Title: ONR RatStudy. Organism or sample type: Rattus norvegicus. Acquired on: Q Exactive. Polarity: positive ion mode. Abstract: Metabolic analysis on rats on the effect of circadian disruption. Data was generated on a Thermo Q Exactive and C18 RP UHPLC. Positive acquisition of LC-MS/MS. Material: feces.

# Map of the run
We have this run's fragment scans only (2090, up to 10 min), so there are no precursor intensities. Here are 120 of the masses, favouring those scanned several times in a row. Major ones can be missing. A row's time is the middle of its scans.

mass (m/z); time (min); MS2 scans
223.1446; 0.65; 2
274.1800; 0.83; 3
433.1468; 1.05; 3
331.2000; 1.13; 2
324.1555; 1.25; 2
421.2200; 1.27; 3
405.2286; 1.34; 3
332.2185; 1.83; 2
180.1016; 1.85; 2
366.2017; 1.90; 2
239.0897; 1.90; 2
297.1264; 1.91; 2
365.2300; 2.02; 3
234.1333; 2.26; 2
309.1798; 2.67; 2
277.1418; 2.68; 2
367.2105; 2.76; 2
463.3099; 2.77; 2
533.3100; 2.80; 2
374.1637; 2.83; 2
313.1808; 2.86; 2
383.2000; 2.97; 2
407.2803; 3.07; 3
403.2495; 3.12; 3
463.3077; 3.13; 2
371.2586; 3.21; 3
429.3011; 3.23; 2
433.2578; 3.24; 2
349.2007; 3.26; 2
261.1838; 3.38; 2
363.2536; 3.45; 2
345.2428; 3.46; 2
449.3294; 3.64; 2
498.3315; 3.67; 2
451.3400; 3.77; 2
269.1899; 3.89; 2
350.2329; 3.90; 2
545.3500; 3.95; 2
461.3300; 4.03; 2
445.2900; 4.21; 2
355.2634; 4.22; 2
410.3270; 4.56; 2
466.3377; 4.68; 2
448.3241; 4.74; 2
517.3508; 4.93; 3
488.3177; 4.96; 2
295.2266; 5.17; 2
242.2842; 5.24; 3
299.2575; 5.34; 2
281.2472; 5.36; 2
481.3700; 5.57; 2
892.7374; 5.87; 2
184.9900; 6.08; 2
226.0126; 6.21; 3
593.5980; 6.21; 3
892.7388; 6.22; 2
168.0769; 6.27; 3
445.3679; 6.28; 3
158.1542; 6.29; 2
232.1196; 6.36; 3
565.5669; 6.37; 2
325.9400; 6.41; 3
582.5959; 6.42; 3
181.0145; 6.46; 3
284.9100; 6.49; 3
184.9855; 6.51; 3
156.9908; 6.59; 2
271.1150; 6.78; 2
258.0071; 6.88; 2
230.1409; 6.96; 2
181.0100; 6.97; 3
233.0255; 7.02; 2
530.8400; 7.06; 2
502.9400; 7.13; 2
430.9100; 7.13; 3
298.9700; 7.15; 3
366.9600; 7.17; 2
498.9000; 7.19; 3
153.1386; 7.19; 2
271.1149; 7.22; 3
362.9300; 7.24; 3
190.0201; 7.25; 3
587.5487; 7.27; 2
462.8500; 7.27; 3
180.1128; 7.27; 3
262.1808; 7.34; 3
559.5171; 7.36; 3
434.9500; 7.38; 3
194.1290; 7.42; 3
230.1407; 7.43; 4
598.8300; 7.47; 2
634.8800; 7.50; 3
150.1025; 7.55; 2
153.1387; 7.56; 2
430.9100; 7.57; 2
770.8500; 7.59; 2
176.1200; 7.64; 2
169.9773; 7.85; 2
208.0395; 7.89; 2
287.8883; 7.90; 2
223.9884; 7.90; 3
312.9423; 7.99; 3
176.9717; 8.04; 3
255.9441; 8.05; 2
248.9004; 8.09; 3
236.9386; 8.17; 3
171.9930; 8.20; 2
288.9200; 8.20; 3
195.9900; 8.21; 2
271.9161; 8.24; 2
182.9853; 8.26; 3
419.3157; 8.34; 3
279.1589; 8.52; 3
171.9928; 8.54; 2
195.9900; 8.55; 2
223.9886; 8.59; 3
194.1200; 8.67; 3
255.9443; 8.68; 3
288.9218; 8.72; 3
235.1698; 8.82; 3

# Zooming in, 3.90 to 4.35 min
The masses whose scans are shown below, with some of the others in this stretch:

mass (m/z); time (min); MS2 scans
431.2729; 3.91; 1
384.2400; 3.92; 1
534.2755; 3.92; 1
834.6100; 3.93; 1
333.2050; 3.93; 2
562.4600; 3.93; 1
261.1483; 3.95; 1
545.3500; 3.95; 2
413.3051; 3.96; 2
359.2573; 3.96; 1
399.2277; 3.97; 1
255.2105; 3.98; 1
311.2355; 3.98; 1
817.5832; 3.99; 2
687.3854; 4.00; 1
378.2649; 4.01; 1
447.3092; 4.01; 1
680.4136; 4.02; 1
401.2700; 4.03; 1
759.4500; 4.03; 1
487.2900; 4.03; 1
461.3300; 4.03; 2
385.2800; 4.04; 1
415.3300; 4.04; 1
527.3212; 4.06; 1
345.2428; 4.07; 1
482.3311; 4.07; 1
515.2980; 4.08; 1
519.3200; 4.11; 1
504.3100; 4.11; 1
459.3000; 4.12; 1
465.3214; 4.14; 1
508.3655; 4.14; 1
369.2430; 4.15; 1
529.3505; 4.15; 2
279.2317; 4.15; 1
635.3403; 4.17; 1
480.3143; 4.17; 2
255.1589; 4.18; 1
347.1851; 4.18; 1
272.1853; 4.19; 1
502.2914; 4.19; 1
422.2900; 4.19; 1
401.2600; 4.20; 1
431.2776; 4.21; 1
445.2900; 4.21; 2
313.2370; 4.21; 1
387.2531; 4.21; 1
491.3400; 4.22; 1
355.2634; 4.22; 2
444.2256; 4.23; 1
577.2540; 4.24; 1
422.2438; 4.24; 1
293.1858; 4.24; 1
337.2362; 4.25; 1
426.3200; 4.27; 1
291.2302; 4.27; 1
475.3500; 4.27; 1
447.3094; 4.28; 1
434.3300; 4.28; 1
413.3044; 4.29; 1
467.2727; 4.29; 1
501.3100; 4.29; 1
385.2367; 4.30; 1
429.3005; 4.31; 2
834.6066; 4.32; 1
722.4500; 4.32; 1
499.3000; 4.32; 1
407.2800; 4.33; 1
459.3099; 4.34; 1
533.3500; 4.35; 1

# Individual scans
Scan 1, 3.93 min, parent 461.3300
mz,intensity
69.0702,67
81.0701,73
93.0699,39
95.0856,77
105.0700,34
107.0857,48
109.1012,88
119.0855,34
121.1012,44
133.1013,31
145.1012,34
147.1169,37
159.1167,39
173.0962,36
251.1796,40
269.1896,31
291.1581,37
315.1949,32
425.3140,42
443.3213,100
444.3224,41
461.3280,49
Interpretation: Neutral losses: H2O to 443.3213. Fragment formulas: 109.1012 C8H13+, 95.0856 C7H11+, 81.0701 C6H9+, 69.0702 C5H9+. Best ion formula, uncertain: C28H45O5+. Estimated probability 0.83.

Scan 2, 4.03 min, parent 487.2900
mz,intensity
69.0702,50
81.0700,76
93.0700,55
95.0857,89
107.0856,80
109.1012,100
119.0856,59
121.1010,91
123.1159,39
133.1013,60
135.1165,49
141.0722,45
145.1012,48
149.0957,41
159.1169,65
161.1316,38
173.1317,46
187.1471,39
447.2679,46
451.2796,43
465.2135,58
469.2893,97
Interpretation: Fragments with one fitting formula: 159.1169 C12H15+, 109.1012 C8H13+, 107.0856 C8H11+, 95.0857 C7H11+, 81.0700 C6H9+.

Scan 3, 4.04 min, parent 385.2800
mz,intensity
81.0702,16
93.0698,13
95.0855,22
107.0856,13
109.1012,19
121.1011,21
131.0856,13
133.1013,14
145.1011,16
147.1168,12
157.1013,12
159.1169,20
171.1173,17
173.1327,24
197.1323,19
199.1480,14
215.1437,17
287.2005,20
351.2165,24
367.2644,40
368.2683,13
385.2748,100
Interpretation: Fragments with one fitting formula: 173.1327 C13H17+, 171.1173 C13H15+, 159.1169 C12H15+, 109.1012 C8H13+, 95.0855 C7H11+.

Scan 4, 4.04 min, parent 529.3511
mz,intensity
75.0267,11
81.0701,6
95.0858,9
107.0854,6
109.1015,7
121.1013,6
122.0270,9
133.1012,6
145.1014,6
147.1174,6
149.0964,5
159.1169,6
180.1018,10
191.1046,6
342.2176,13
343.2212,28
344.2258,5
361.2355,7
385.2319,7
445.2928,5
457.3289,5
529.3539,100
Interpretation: Fragment formulas: 159.1169 C12H15+, 133.1012 C10H13+, 109.1015 C8H13+, 95.0858 C7H11+. Likely formula C30H50O6 ([M+Na]+, ion C30H50NaO6+). Estimated probability 0.82.

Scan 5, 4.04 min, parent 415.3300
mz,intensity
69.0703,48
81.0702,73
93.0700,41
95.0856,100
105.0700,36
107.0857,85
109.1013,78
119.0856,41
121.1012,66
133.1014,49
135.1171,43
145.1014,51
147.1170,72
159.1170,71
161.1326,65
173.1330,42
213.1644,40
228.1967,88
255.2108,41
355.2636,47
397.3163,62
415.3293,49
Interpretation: Tentative formulas, best first: C26H43N2O2+, score 0.75. If right, neutral C26H42N2O2, [M+H]+. Assuming C26H43N2O2+: peaks explained: 228.1967 C13H26NO2+, 107.0857 C8H11+, 95.0856 C7H11+.

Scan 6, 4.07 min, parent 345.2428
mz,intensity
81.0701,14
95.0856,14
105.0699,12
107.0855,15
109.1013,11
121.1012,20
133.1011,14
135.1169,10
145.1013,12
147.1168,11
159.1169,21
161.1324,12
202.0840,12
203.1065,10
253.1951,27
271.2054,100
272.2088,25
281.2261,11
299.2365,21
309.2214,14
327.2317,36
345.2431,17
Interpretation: Fragment formulas: 327.2317 C22H31O2+, 271.2054 C19H27O+, 253.1951 C19H25+. The ion is C22H33O3+. Estimated probability 1.00. Likely class: Steroids and steroid derivatives.

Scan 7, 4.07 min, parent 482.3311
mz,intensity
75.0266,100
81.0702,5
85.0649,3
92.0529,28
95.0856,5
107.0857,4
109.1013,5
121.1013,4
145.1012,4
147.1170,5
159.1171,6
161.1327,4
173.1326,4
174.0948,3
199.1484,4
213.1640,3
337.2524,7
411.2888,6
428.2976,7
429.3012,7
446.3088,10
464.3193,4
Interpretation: Neutral losses: 2 H2O to 446.3088. Peaks explained: 446.3088 C27H44NO2S+, 337.2524 C24H33O+, 92.0529 C3H10NS+, 75.0266 C3H7S+. [M+H]+ of C27H47NO4S; best candidate, uncertain: CSCCNC(=O)CCC(C)C1CCC2C3C(O)C(O)C4CC(O)CCC4(C)C3CCC12C. Estimated probability 0.56. Likely class: Steroids and steroid derivatives.
Structure candidates for C27H47NO4S [M+H]+, most likely first: CSCCNC(=O)CCC(C)C1CCC2C3C(O)C(O)C4CC(O)CCC4(C)C3CCC12C: 0.56 | CSCCNC(=O)CCC(C)C1CCC2C3C(O)CC4CC(O)CCC4(C)C3CC(O)C12C: 0.17 | not listed: 0.27

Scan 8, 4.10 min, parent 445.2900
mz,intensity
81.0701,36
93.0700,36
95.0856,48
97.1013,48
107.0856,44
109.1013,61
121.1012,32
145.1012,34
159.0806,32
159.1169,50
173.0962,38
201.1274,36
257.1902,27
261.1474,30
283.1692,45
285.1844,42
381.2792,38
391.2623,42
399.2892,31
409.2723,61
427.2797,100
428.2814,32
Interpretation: Neutral losses: H2O to 427.2797. Fragments with one fitting formula: 159.1169 C12H15+, 109.1013 C8H13+, 107.0856 C8H11+, 97.1013 C7H13+, 95.0856 C7H11+. Tentative formulas, best first: C22H41N2O7+, score 0.74; C25H42NaO5+, score 0.15. If right, neutral C22H40N2O7, [M+H]+.

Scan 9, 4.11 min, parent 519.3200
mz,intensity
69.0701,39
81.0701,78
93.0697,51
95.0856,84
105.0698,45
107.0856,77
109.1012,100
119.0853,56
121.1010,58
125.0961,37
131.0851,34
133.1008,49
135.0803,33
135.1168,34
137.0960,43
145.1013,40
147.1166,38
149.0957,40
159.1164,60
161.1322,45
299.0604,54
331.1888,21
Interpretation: Fragments with one fitting formula: 159.1164 C12H15+, 109.1012 C8H13+, 107.0856 C8H11+, 95.0856 C7H11+, 81.0701 C6H9+.

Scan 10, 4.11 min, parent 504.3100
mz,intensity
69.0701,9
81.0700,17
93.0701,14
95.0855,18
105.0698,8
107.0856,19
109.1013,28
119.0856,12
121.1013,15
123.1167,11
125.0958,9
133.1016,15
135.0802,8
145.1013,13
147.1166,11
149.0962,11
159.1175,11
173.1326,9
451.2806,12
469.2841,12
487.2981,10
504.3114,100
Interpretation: Elutes with scan 7, and together they fit one molecule, C27H47NO4S, as [M+H]+ there and [M+Na]+ here. From this scan alone: Fragments with one fitting formula: 133.1016 C10H13+, 109.1013 C8H13+, 107.0856 C8H11+, 95.0855 C7H11+, 81.0700 C6H9+. Tentative formulas, best first: C25H47NO7P+, score 0.30.

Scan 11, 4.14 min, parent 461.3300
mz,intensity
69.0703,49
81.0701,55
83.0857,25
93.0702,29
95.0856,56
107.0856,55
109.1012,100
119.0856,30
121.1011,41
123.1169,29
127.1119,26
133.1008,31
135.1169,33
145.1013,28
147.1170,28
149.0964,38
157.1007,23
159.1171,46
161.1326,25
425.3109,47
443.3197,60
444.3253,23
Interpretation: Assigned ions: 109.1012 C8H13+, 95.0856 C7H11+, 81.0701 C6H9+. The ion is C28H45O5+. Estimated probability 0.96.

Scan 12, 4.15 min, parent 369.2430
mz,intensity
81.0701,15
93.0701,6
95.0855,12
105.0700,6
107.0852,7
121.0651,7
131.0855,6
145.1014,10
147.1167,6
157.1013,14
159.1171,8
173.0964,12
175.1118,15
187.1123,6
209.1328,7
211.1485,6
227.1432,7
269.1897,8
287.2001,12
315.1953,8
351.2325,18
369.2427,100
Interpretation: Fragments: 351.2325 C24H31O2+, 175.1118 C12H15O+, 157.1013 C12H13+, 81.0701 C6H9+. Best ion formula, uncertain: C24H33O3+. Estimated probability 0.80.

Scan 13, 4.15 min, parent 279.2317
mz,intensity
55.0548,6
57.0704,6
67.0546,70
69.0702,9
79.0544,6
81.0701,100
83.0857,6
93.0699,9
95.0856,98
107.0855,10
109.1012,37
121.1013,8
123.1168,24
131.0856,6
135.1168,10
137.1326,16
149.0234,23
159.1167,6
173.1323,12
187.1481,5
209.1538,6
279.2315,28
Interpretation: Peaks explained: 137.1326 C10H17+, 123.1168 C9H15+, 109.1012 C8H13+, 95.0856 C7H11+, 81.0701 C6H9+, 67.0546 C5H7+. The ion is C18H31O2+. Estimated probability 1.00. Likely class: Fatty Acyls.

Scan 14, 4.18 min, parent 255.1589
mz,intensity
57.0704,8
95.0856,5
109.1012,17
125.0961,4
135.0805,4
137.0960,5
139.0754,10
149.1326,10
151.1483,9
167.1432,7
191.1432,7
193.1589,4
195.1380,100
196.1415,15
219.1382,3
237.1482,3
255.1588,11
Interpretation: Peaks explained: 195.1380 C12H19O2+, 149.1326 C11H17+, 139.0754 C8H11O2+, 109.1012 C8H13+. The ion is C14H23O4+. Estimated probability 0.99.

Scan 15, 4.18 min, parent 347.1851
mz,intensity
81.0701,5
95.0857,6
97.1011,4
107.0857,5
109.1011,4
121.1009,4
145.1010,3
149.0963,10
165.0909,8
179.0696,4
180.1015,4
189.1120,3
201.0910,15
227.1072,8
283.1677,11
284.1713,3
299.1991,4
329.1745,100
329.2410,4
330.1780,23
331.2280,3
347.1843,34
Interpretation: Fragment formulas: 329.1745 C20H25O4+, 283.1677 C19H23O2+, 201.0910 C13H13O2+, 149.0963 C10H13O+. The ion is C20H27O5+. Estimated probability 1.00.

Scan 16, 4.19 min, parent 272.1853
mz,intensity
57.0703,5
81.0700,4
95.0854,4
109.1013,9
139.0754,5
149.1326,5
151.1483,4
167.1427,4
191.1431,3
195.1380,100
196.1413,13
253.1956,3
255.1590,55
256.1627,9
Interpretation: Fragment formulas: 255.1590 C14H23O4+, 195.1380 C12H19O2+, 149.1326 C11H17+, 109.1013 C8H13+. The ion is C14H26NO4+. Estimated probability 1.00.

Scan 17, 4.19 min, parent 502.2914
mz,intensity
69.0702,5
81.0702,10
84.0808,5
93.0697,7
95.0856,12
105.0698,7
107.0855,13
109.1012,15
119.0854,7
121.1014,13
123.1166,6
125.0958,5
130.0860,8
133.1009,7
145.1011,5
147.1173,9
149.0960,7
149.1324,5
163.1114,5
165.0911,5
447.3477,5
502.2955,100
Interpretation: Fragments with one fitting formula: 147.1173 C11H15+, 109.1012 C8H13+, 107.0855 C8H11+, 95.0856 C7H11+, 81.0702 C6H9+. Tentative formulas, best first: C25H45NO7P+, score 0.25.

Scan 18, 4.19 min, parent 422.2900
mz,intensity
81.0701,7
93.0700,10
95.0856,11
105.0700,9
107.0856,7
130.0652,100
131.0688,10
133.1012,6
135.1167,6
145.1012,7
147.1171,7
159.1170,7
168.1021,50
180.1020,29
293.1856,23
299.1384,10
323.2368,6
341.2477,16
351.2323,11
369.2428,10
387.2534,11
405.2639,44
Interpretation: Fragments: 405.2639 C24H37O5+, 387.2534 C24H35O4+, 341.2477 C23H33O2+, 180.1020 C10H14NO2+, 168.1021 C9H14NO2+, 95.0856 C7H11+. The ion is C24H40NO5+. Estimated probability 1.00. Likely class: Steroids and steroid derivatives.

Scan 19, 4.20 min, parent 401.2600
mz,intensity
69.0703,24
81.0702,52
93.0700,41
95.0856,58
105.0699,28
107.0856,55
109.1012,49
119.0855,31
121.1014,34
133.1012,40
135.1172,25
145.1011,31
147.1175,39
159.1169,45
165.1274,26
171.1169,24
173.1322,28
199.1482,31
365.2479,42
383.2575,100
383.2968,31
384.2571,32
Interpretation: Fragments with one fitting formula: 159.1169 C12H15+, 109.1012 C8H13+, 107.0856 C8H11+, 95.0856 C7H11+, 81.0702 C6H9+.

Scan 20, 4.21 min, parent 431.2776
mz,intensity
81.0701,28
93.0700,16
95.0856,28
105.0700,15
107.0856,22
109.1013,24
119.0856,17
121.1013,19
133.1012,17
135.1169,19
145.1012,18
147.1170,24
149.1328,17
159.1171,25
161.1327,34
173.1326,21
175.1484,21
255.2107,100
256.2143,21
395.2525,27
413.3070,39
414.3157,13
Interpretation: Fragments: 255.2107 C19H27+, 161.1327 C12H17+, 159.1171 C12H15+, 109.1013 C8H13+, 95.0856 C7H11+, 81.0701 C6H9+. Likely formula C26H38O5 ([M+H]+, ion C26H39O5+). Estimated probability 0.81. Likely class: Steroids and steroid derivatives.

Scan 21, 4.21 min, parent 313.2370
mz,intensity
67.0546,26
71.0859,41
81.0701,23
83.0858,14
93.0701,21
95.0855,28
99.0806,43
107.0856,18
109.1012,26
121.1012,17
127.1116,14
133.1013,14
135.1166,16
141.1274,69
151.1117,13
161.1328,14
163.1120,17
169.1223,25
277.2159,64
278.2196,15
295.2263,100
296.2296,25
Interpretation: Assigned ions: 295.2263 C18H31O3+, 277.2159 C18H29O2+, 99.0806 C6H11O+. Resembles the [M+H]+ spectrum of FA 18:2;O (m/z 297.2424); the precursor differs by +O. Likely C18H32O4, observed as [M+H]+. Treat the relationship as a lead only.

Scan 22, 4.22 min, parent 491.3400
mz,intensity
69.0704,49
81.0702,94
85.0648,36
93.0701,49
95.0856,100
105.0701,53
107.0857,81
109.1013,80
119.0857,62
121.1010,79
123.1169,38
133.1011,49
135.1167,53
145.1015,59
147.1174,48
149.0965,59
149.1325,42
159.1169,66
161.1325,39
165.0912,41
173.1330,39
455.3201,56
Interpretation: Neutral losses: 2 H2O to 455.3201. Best ion formula, uncertain: C29H47O6+. Another ion of the same compound would help confirm this. Estimated probability 0.71.

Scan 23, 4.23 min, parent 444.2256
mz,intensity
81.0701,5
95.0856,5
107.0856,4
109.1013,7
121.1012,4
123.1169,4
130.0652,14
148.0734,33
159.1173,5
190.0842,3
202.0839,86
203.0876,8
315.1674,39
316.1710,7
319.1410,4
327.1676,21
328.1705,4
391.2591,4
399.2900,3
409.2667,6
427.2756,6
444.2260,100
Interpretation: Best ion formula, uncertain: C25H31N3NaO3+. A better scan would help confirm this. Estimated probability 0.85.

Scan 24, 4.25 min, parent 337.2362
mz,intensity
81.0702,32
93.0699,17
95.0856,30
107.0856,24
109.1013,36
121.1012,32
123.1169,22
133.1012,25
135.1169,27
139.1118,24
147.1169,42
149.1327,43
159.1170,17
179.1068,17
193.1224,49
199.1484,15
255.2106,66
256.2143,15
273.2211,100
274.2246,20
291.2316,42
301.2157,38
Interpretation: Assigned ions: 291.2316 C19H31O2+, 273.2211 C19H29O+, 255.2106 C19H27+, 193.1224 C12H17O2+, 149.1327 C11H17+, 147.1169 C11H15+. Level 3: related to the [M+H]+ ion of 1-Naphthalenepentanoic acid, decahydro-5-(methoxycarbonyl)-beta,5,8a-trimethyl-2-methylene-, C=C1CCC2C(C)(C(=O)OC)CCCC2(C)C1CCC(C)CC(=O)O, with -CH2 (-14.0157 Da). Ion C20H33O4+, neutral C20H32O4. The link is tentative.

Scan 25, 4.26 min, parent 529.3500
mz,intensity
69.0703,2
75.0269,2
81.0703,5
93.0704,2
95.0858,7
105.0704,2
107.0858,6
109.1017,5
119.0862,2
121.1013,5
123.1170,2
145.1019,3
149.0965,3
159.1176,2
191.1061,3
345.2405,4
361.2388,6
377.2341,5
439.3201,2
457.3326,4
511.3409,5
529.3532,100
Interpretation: Neutral losses: H2O to 511.3409. Likely formula C30H50O6 ([M+Na]+, ion C30H50NaO6+). A better scan would help confirm this. Estimated probability 0.85.

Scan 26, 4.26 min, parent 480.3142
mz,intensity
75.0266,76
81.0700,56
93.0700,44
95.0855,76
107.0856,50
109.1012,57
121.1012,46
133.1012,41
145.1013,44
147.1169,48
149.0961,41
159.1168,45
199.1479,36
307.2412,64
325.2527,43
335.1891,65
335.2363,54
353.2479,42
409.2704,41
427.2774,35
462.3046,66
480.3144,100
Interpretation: Neutral losses: H2O to 462.3046. Assigned ions: 95.0855 C7H11+, 75.0266 C3H7S+. Best ion formula, uncertain: C27H46NO4S+. Estimated probability 0.70.
Structure candidates for C27H45NO4S [M+H]+, most likely first: CSCCNC(=O)CCC(C)C1CCC2C3C(=O)C(O)C4CC(O)CCC4(C)C3CCC12C (in silico): 0.10 | not listed: 0.90

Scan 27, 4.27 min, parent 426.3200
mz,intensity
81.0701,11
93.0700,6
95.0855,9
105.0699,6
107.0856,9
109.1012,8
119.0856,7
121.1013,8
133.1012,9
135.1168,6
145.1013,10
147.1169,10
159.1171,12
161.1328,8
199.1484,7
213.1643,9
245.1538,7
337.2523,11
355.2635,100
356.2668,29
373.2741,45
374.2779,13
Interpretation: Peaks explained: 373.2741 C24H37O3+, 355.2635 C24H35O2+. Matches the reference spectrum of cholic acid. Formula C24H40O5, ion [M+NH4]+, structure CC(CCC(=O)O)C1CCC2C3C(O)CC4CC(O)CCC4(C)C3CC(O)C12C. Stereochemistry is not determined. Class: Steroids and steroid derivatives.

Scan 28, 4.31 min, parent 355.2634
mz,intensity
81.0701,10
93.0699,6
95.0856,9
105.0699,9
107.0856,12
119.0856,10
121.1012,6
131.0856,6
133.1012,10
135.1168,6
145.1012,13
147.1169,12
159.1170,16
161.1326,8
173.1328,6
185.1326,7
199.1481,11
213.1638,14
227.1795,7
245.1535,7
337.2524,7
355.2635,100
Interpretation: Fragment formulas: 213.1638 C16H21+, 159.1170 C12H15+. The ion is C24H35O2+. Estimated probability 1.00. Likely class: Steroids and steroid derivatives. Possibly formed in the source.

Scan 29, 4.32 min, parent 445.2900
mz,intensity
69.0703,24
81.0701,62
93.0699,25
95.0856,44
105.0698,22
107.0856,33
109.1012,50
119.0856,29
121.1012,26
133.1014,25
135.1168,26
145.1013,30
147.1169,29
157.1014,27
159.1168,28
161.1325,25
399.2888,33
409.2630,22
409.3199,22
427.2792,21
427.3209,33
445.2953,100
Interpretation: Neutral losses: H2O to 427.2792. Fragments with one fitting formula: 145.1013 C11H13+, 109.1012 C8H13+, 107.0856 C8H11+, 95.0856 C7H11+, 81.0701 C6H9+. Tentative formulas, best first: C22H41N2O7+, score 0.32; C34H37+, score 0.28.

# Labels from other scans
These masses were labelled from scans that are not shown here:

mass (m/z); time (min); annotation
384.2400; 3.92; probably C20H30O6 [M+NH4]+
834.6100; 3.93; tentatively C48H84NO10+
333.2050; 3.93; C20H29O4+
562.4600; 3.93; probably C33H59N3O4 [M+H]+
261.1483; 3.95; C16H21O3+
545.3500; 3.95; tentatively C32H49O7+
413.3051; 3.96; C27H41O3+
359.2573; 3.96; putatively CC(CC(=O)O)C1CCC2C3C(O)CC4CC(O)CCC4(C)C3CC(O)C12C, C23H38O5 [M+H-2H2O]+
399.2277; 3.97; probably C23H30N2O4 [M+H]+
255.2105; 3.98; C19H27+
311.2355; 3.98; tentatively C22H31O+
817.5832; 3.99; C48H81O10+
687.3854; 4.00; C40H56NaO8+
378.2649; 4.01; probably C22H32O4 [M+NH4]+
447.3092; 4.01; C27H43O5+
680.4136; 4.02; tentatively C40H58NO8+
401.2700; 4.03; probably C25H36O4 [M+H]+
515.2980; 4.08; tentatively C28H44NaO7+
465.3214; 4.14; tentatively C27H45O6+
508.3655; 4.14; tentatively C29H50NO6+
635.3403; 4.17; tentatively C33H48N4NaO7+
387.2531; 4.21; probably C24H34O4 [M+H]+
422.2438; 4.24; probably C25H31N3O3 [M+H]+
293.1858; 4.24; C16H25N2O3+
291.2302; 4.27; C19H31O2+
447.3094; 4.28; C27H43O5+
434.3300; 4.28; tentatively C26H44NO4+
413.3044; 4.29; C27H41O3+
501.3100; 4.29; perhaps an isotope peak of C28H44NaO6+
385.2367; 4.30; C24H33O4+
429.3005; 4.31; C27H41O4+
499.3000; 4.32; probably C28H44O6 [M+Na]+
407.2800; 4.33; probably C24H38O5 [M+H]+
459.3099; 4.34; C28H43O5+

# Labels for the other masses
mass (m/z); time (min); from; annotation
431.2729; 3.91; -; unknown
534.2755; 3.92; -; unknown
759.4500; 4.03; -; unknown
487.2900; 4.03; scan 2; unknown
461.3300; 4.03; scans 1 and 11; tentatively C28H45O5+
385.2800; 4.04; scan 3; unknown
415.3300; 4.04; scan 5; unknown
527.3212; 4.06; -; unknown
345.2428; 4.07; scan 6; C22H33O3+
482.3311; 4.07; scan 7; tentatively CSCCNC(=O)CCC(C)C1CCC2C3C(O)C(O)C4CC(O)CCC4(C)C3CCC12C, C27H47NO4S [M+H]+
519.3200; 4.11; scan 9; unknown
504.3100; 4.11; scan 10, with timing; probably [M+Na]+ of the molecule that gives 482.3311 (C27H47NO4S)
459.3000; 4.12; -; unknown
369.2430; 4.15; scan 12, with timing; probably [M+H-H2O]+ of the molecule that gives 387.2531 (C24H34O4)
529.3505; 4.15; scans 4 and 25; probably C30H50O6 [M+Na]+
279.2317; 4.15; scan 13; C18H31O2+
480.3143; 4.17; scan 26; tentatively C27H46NO4S+
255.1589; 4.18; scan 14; C14H23O4+
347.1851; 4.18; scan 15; C20H27O5+
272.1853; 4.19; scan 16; C14H26NO4+
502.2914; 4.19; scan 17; unknown
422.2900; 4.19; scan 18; C24H40NO5+
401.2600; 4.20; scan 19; unknown
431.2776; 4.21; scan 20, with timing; probably C26H38O5 [M+H]+, though it may just be [M+Na]+ of the molecule that gives 426.3200 (putatively cholic acid)
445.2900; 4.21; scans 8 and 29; unknown
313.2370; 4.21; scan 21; probably C18H32O4 [M+H]+
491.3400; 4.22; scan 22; tentatively C29H47O6+
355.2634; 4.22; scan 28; C24H35O2+
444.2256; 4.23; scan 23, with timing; probably [M+Na]+ of the molecule that gives 422.2438 (C25H31N3O3)
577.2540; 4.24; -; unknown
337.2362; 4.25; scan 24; probably C20H32O4 [M+H]+
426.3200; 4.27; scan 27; putatively cholic acid, C24H40O5 [M+NH4]+
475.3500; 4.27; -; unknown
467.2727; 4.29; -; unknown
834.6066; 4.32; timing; probably [2M+NH4]+ of the molecule that gives 426.3200 (putatively cholic acid)
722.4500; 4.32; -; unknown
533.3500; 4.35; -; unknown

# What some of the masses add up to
- At 4.07 min, 2 masses probably come from one molecule, tentatively CSCCNC(=O)CCC(C)C1CCC2C3C(O)C(O)C4CC(O)CCC4(C)C3CCC12C (C27H47NO4S): 482.3311 [M+H]+ and 504.3100 [M+Na]+.
- At 4.21 min, 2 masses probably come from one molecule, C24H34O4: 387.2531 [M+H]+ and 369.2430 [M+H-H2O]+.
- At 4.24 min, 2 masses probably come from one molecule, C25H31N3O3: 422.2438 [M+H]+ and 444.2256 [M+Na]+.
- At 4.27 min, 2 masses probably come from one molecule, putatively cholic acid (C24H40O5): 426.3200 [M+NH4]+ and 834.6066 [2M+NH4]+.